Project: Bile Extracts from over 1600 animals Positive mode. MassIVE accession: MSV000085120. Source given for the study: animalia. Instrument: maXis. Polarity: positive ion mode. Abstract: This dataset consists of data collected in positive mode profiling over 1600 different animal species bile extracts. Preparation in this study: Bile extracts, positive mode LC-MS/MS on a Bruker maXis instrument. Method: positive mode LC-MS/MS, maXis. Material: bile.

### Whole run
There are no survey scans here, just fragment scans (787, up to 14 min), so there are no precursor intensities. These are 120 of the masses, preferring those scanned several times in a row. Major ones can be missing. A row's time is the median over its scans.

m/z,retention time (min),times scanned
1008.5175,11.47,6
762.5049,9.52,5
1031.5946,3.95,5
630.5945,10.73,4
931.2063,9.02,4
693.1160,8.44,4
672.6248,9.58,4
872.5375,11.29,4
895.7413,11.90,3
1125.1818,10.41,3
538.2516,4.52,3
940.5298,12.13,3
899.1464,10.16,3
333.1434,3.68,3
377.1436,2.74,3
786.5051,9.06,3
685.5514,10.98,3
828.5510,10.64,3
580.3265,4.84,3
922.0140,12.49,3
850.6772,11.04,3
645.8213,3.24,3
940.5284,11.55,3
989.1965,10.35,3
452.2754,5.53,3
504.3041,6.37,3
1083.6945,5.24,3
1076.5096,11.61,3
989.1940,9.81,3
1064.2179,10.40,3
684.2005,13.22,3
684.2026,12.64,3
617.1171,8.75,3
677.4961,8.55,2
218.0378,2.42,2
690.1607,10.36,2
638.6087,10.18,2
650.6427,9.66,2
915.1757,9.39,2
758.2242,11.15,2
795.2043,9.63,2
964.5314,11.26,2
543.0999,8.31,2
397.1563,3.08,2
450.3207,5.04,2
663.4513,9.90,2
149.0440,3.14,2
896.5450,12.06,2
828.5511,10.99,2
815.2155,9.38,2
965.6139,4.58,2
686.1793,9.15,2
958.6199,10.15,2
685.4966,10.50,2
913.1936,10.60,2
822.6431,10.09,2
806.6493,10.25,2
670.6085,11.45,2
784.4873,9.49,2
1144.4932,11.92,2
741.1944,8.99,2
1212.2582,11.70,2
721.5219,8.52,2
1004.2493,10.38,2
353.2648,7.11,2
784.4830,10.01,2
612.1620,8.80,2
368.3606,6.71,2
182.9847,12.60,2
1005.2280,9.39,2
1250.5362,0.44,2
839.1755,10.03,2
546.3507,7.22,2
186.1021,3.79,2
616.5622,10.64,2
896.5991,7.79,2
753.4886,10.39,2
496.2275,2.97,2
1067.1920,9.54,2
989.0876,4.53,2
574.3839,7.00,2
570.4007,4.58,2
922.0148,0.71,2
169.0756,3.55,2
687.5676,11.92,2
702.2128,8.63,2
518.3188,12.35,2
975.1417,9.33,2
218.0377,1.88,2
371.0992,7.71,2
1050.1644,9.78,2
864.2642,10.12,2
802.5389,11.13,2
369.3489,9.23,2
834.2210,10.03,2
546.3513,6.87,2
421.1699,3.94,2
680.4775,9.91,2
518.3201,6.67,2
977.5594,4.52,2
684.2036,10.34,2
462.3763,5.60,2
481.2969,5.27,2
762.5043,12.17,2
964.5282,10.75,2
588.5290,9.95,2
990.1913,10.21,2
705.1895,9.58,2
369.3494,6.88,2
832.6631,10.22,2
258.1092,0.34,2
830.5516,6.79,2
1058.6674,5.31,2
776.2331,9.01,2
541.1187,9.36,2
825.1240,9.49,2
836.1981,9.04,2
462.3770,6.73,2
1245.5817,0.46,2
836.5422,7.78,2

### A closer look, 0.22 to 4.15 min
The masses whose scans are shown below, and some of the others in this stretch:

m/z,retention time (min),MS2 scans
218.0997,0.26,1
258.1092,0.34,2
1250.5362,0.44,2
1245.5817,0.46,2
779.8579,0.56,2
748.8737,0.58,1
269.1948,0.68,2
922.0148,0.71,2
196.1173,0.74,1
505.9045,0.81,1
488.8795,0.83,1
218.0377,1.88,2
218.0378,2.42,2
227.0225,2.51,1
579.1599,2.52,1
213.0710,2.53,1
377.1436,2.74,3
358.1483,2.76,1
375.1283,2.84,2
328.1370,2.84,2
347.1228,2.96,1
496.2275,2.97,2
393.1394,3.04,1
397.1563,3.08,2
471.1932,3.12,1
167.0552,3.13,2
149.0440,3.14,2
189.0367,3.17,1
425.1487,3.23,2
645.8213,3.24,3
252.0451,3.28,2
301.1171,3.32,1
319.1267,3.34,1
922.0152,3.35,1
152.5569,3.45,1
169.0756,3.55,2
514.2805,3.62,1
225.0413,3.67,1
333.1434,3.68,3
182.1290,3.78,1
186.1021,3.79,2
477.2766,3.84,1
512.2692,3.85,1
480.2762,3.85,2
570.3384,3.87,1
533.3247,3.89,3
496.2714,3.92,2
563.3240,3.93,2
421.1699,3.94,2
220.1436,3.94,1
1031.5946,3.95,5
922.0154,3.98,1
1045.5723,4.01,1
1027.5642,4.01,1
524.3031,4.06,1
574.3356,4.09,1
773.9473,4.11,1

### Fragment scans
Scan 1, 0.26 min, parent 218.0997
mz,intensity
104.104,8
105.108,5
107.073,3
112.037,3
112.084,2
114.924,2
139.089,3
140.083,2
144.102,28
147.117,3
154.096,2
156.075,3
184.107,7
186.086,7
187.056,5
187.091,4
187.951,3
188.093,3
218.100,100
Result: By mass alone: 154.096 C7H12N3O+. Formula: undetermined. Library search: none.

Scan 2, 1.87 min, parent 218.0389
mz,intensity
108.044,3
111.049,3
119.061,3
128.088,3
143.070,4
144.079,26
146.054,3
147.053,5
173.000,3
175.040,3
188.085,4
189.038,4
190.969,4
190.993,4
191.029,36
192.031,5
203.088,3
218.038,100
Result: Best ion formula, uncertain: C10H8N3OS+. This spectrum alone may not be enough to confirm it.

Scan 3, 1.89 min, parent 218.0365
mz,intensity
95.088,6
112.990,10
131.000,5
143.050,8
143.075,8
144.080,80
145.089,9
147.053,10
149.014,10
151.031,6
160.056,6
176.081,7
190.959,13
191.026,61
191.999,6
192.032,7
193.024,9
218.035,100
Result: Mass differences fit HCN to 191.026. Formula: undetermined. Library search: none.

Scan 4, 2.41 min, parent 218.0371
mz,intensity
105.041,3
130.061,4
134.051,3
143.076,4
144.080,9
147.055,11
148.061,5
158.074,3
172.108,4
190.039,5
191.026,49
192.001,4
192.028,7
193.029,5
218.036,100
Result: Tentatively 5-Hydroxythiabendazole, Oc1ccc2nc(-c3cscn3)[nH]c2c1 (C10H7N3OS, [M+H]+). This spectrum alone may not be enough to confirm it. (p = 0.56).
Peak assignments:
147.055 C8H7N2O+ (loss of C2HNS)
191.026 C9H7N2OS+ (loss of HCN)
218.036 C10H8N3OS+ (precursor)
Possible structures for C10H7N3OS [M+H]+ (probability):
5-Hydroxythiabendazole, Oc1ccc2nc(-c3cscn3)[nH]c2c1: 0.56
2-(1,3-thiazol-4-yl)-1H-benzimidazol-4-ol, Oc1cccc2[nH]c(-c3cscn3)nc12: 0.03
other: 0.41

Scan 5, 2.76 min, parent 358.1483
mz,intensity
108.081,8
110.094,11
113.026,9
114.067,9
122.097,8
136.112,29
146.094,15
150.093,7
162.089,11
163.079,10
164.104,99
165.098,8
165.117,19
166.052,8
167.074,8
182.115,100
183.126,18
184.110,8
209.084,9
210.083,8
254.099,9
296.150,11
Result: Best ion formula, uncertain: C16H24NO8+. (p = 0.56).
Peak assignments:
108.081 C7H10N+
136.112 C9H14N+
296.150 C15H22NO5+ (loss of CH2O3)

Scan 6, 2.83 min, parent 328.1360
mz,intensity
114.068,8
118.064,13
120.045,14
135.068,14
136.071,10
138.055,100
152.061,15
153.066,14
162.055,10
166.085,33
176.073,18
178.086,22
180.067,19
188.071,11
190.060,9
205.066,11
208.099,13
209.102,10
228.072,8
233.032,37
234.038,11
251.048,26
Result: Mass differences fit C6H10O5 to 166.085. By mass alone: 138.055 C7H8NO2+, 118.064 C8H8N+. Formula: undetermined. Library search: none.

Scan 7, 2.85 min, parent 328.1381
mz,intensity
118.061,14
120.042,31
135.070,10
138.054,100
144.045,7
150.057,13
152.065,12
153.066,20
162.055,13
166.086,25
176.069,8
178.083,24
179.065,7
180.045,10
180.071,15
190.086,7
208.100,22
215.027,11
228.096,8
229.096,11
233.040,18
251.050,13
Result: Best ion formula, uncertain: C15H22NO7+. (p = 0.52).
Peak assignments:
138.054 C7H8NO2+
144.045 C9H6NO+
162.055 C9H8NO2+
166.086 C9H12NO2+
190.086 C11H12NO2+
Possible structures for C15H21NO7 [M+H]+ (probability):
CCOC(=O)c1ccc(NC2(CO)OC(CO)C(O)C2O)cc1: 0.15
CCOC(=O)c1ccc(NC2OC(CO)C(O)C(O)C2O)cc1: 0.04
other: 0.81

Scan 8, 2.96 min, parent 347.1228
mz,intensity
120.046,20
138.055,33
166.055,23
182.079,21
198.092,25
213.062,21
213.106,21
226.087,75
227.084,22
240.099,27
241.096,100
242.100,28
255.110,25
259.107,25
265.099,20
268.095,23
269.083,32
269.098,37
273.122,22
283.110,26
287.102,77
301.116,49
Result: Best ion formula, uncertain: C17H19N2O6+. (p = 0.57).
Peak assignments:
138.055 C7H8NO2+
198.092 C13H12NO+
213.062 C9H11NO5+•
226.087 C14H12NO2+
240.099 C12H16O5+•
241.096 C14H13N2O2+
259.107 C14H15N2O3+ (loss of C3H4O3)
268.095 C16H14NO3+ (loss of CH5NO3)
273.122 C15H17N2O3+ (loss of C2H2O3)
287.102 C15H15N2O4+ (loss of C2H4O2)
301.116 C16H17N2O4+ (loss of CH2O2)

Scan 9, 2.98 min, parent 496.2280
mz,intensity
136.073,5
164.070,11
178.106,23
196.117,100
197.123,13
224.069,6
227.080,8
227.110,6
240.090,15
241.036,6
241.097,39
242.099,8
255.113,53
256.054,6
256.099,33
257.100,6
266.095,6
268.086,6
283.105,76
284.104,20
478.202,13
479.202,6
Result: Ranked ion formulas (unconfirmed): C23H34N3O9+, score 0.09. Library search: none.

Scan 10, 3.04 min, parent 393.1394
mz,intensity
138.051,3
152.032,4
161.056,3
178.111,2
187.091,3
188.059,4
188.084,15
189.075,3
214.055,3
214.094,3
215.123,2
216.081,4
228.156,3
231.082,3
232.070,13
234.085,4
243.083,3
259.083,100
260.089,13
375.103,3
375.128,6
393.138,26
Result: Likely formula C17H20N4O7 ([M+H]+, ion C17H21N4O7+). (p = 0.91).
Peak assignments:
188.084 C12H12O2+•
216.081 C16H10N+
232.070 C11H10N3O3+
259.083 C12H11N4O3+
375.128 C17H19N4O6+ (loss of H2O)
393.138 C17H21N4O7+ (precursor)
Possible structures for C17H20N4O7 [M+H]+ (probability):
Cc1cc2nc3c(=O)[nH]c(=O)nc-3n(CC(O)C(O)C(O)CO)c2cc1CO: 0.17
Riboflavol, Cc1cc2nc3c(=O)n(O)c(=O)nc-3n(CC(O)C(O)C(O)CO)c2cc1C: 0.10
Cc1cc2c(nc3c(=O)[nH]c(=O)nc-3n2CC(O)C(O)C(O)CO)c(O)c1C (in silico): 0.06
Cc1cc2nc3c(=O)[nH]c(=O)nc-3n(CC(O)C(O)C(O)CO)c2c(O)c1C (in silico): 0.04
other: 0.63

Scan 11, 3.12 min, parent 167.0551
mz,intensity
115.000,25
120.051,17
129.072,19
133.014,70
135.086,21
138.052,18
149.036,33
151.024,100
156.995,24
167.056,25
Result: Best ion formula, uncertain: C5H11O6+. A better scan would help confirm this.

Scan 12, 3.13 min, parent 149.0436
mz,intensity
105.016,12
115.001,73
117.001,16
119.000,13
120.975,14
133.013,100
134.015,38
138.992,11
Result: Best ion formula, uncertain: C4H6N4NaO+. A better scan would help confirm this. (p = 0.62)

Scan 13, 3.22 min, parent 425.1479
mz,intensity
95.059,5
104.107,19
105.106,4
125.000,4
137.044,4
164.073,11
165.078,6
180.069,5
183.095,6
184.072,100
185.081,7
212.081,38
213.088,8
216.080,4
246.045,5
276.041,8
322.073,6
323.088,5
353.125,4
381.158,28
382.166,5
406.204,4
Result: Mass differences fit CO2 to 381.158. By mass alone: 104.107 C5H14NO+. Commonly read as 104.107 (choline), though other structures fit. Ranked ion formulas (unconfirmed): C18H25N4O6S+, score 0.11. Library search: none.

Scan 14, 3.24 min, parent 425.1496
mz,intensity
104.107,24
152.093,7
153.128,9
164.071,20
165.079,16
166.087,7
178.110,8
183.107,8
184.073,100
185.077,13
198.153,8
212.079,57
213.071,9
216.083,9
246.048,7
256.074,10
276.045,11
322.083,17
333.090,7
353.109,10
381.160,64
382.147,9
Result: Mass differences fit CO2 to 381.160. By mass alone: 104.107 C5H14NO+. Commonly read as 104.107 (choline), though other structures fit. Formula: undetermined. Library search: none.

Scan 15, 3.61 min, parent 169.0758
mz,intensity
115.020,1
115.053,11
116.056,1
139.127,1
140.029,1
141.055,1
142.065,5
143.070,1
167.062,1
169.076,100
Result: Tentatively Norharman, c1ccc2c(c1)[nH]c1cnccc12 (C11H8N2, [M+H]+). A better scan would help confirm this. (p = 0.58).
Peak assignments:
115.053 C9H7+ (loss of C2H2N2)
142.065 C10H8N+ (loss of HCN)
169.076 C11H9N2+ (precursor)
Possible structures for C11H8N2 [M+H]+ (probability):
Norharman, c1ccc2c(c1)[nH]c1cnccc12: 0.58
Carboline, c1ccc2c(c1)[nH]c1ncccc12: 0.04
other: 0.38

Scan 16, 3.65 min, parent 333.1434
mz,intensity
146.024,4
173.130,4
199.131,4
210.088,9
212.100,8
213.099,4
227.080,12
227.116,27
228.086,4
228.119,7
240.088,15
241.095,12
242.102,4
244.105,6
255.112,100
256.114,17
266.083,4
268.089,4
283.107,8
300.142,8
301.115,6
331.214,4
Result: Likely formula C17H20N2O5 ([M+H]+, ion C17H21N2O5+). (p = 0.88).
Peak assignments:
227.080 C13H11N2O2+
227.116 C14H15N2O+
240.088 C11H14NO5+ (loss of C6H7N)
241.095 C11H15NO5+•
255.112 C15H15N2O2+ (loss of C2H6O3)
283.107 C16H15N2O3+

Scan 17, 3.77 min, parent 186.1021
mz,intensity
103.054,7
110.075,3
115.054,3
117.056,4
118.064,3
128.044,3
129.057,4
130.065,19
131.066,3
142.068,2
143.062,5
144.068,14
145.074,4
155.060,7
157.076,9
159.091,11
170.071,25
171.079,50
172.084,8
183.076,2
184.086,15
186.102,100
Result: Likely formula C11H11N3 ([M+H]+, ion C11H12N3+). (p = 0.88).
Peak assignments:
103.054 C8H7+ (loss of C3H5N3)
115.054 C9H7+ (loss of C2H5N3)
118.064 C8H8N+ (loss of C3H4N2)
130.065 C9H8N+ (loss of C2H4N2)
144.068 C9H8N2+•
155.060 C10H7N2+ (loss of CH5N)
157.076 C10H9N2+ (loss of CH3N)
159.091 C10H11N2+ (loss of HCN)
170.071 C10H8N3+ (loss of CH4)
171.079 C10H9N3+•
186.102 C11H12N3+ (precursor)
Possible structures for C11H11N3 [M+H]+ (probability):
N-methyl-5-phenylpyrimidin-2-amine, CNc1ncc(-c2ccccc2)cn1: 0.38
other: 0.62

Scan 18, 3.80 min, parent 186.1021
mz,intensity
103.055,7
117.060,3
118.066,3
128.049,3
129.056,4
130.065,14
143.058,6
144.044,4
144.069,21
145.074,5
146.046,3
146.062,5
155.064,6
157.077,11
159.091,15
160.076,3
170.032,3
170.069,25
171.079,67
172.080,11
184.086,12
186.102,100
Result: Likely formula C11H11N3 ([M+H]+, ion C11H12N3+). (p = 0.88).
Peak assignments:
103.055 C8H7+ (loss of C3H5N3)
118.066 C8H8N+ (loss of C3H4N2)
128.049 C9H6N+ (loss of C2H6N2)
130.065 C9H8N+ (loss of C2H4N2)
144.069 C9H8N2+•
157.077 C10H9N2+ (loss of CH3N)
159.091 C10H11N2+ (loss of HCN)
171.079 C10H9N3+•
186.102 C11H12N3+ (precursor)
Possible structures for C11H11N3 [M+H]+ (probability):
N-methyl-5-phenylpyrimidin-2-amine, CNc1ncc(-c2ccccc2)cn1: 0.38
other: 0.62

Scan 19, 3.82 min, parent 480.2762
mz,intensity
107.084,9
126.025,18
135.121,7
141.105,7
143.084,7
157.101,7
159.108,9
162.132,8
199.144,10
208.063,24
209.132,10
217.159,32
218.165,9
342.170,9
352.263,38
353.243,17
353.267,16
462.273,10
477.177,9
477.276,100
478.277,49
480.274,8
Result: The ion is C26H42NO5S+. A better scan would help confirm this. Some main peaks are unassigned, so the spectrum may be mixed.

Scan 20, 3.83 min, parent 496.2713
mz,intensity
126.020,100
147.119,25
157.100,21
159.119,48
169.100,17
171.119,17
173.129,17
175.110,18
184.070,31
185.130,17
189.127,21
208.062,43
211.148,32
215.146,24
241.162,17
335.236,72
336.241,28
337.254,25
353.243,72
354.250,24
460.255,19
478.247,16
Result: By mass alone: 157.100 C12H13+. Formula: undetermined. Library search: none.

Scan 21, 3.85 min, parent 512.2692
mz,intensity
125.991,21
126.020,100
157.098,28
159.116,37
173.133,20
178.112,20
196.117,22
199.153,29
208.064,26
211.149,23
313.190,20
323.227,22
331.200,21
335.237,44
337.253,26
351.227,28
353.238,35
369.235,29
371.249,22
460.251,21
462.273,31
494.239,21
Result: Best ion formula, uncertain: C26H42NO7S+. A better scan would help confirm this.

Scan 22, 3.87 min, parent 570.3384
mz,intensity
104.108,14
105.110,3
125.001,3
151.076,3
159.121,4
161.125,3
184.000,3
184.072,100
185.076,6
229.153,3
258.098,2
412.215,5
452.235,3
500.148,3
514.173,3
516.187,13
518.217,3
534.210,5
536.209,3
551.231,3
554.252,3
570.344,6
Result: A weak lead: LPC 18:1;O3, C26H52NO10P, [M+H]+. A better scan would help confirm this. (p = 0.88).
Peak assignments:
104.108 C5H14NO+
570.344 C26H53NO10P+ (precursor)

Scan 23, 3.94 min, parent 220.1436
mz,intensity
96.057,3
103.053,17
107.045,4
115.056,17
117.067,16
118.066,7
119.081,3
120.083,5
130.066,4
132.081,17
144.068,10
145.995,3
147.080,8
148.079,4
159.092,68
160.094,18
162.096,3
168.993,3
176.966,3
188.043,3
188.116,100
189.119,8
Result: By mass alone: 132.081 C9H10N+, 118.066 C8H8N+. Formula: undetermined. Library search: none.

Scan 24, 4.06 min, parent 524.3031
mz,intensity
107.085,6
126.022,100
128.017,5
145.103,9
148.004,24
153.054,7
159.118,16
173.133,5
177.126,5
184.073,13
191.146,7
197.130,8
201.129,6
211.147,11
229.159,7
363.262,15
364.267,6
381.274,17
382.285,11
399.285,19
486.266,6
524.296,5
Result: Likely formula C28H45NO6S ([M+H]+, ion C28H46NO6S+). (p = 0.82).
Peak assignments:
107.085 C8H11+
126.022 C2H8NO3S+
128.017 C5H6NOS+
153.054 C8H9O3+
173.133 C13H17+
177.126 C12H17O+
191.146 C10H23OS+
201.129 C11H21OS+
211.147 C16H19+
229.159 C16H21O+
382.285 C26H38O2+•
Possible structures for C28H45NO6S [M+H]+ (probability):
CCC1C(=O)C2C3CCC(C(C)CCC(=O)NCCS(=O)(=O)O)C3(C)CCC2C2(C)CCC(=O)CC12 (in silico): 0.13
other: 0.87

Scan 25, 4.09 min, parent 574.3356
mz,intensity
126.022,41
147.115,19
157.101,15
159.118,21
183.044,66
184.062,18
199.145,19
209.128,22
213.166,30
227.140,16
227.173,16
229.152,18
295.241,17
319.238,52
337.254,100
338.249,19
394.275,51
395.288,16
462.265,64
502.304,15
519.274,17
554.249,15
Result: Best ion formula, uncertain: C29H52NO8S+. (p = 0.54).
Peak assignments:
126.022 C2H8NO3S+
157.101 C12H13+
183.044 C12H7O2+
213.166 C13H25S+
295.241 C22H31+
337.254 C21H37OS+
338.249 C20H36NOS+
462.265 C26H40NO4S+

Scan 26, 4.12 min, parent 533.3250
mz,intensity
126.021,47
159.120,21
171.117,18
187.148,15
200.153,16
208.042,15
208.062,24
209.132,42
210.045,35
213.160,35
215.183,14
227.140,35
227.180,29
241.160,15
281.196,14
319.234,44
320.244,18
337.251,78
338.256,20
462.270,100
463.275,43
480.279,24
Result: The ion is C26H49N2O7S+. (p = 0.97). Likely class: Steroids and steroid derivatives.
Peak assignments:
126.021 C2H8NO3S+
159.120 C9H19S+
171.117 C13H15+
187.148 C14H19+
208.042 C10H10NO2S+
208.062 C13H8N2O+•
213.160 C11H21N2O2+
215.183 C13H27S+
227.140 C11H19N2O3+
227.180 C17H23+
281.196 C13H29O6+
320.244 C16H34NO5+
480.279 C26H42NO5S+ (loss of 2 H2O + NH3)

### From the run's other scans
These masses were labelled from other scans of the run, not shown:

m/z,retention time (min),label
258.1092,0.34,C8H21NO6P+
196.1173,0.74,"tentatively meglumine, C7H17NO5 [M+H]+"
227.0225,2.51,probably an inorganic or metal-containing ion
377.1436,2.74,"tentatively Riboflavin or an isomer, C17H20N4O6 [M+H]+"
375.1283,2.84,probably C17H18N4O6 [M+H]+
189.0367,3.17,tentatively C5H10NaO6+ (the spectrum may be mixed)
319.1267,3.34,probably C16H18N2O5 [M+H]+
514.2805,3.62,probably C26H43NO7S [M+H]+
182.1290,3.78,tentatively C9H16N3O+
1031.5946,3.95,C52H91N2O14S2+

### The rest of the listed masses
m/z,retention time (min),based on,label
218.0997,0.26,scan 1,not assigned
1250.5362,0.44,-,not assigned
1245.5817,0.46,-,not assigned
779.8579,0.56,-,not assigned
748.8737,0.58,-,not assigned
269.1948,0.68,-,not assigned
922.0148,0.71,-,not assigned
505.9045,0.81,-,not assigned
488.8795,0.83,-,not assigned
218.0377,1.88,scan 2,tentatively C10H8N3OS+
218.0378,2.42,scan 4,"tentatively 5-Hydroxythiabendazole, C10H7N3OS [M+H]+"
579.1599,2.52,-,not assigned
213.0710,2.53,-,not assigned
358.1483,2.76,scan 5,tentatively C16H24NO8+
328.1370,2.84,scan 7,tentatively C15H22NO7+
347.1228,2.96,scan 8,tentatively C17H19N2O6+
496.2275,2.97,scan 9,not assigned
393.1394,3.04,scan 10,probably C17H20N4O7 [M+H]+
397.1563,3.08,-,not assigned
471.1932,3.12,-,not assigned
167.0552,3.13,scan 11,tentatively C5H11O6+
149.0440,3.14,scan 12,tentatively C4H6N4NaO+
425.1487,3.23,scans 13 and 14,not assigned
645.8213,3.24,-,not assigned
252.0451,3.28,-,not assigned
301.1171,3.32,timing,probably [M+H-H2O]+ of the molecule that gives 319.1267 (C16H18N2O5)
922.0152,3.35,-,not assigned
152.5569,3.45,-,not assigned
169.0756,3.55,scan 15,"tentatively Norharman, C11H8N2 [M+H]+"
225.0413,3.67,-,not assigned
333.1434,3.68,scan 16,probably C17H20N2O5 [M+H]+
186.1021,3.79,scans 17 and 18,probably C11H11N3 [M+H]+
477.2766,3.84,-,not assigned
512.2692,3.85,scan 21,tentatively C26H42NO7S+
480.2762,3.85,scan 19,probably C26H42NO5S+ (the spectrum may be mixed)
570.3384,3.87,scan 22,"tentatively LPC 18:1;O3, C26H52NO10P [M+H]+"
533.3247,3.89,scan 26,C26H49N2O7S+
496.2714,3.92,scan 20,not assigned
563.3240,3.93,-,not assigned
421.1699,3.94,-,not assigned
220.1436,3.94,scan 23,not assigned
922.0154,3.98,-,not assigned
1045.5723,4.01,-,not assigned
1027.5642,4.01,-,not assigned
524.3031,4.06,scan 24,probably C28H45NO6S [M+H]+
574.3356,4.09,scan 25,tentatively C29H52NO8S+
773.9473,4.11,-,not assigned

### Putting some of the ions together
- At 3.34 min, 2 masses probably come from one molecule, C16H18N2O5: 319.1267 [M+H]+ and 301.1171 [M+H-H2O]+.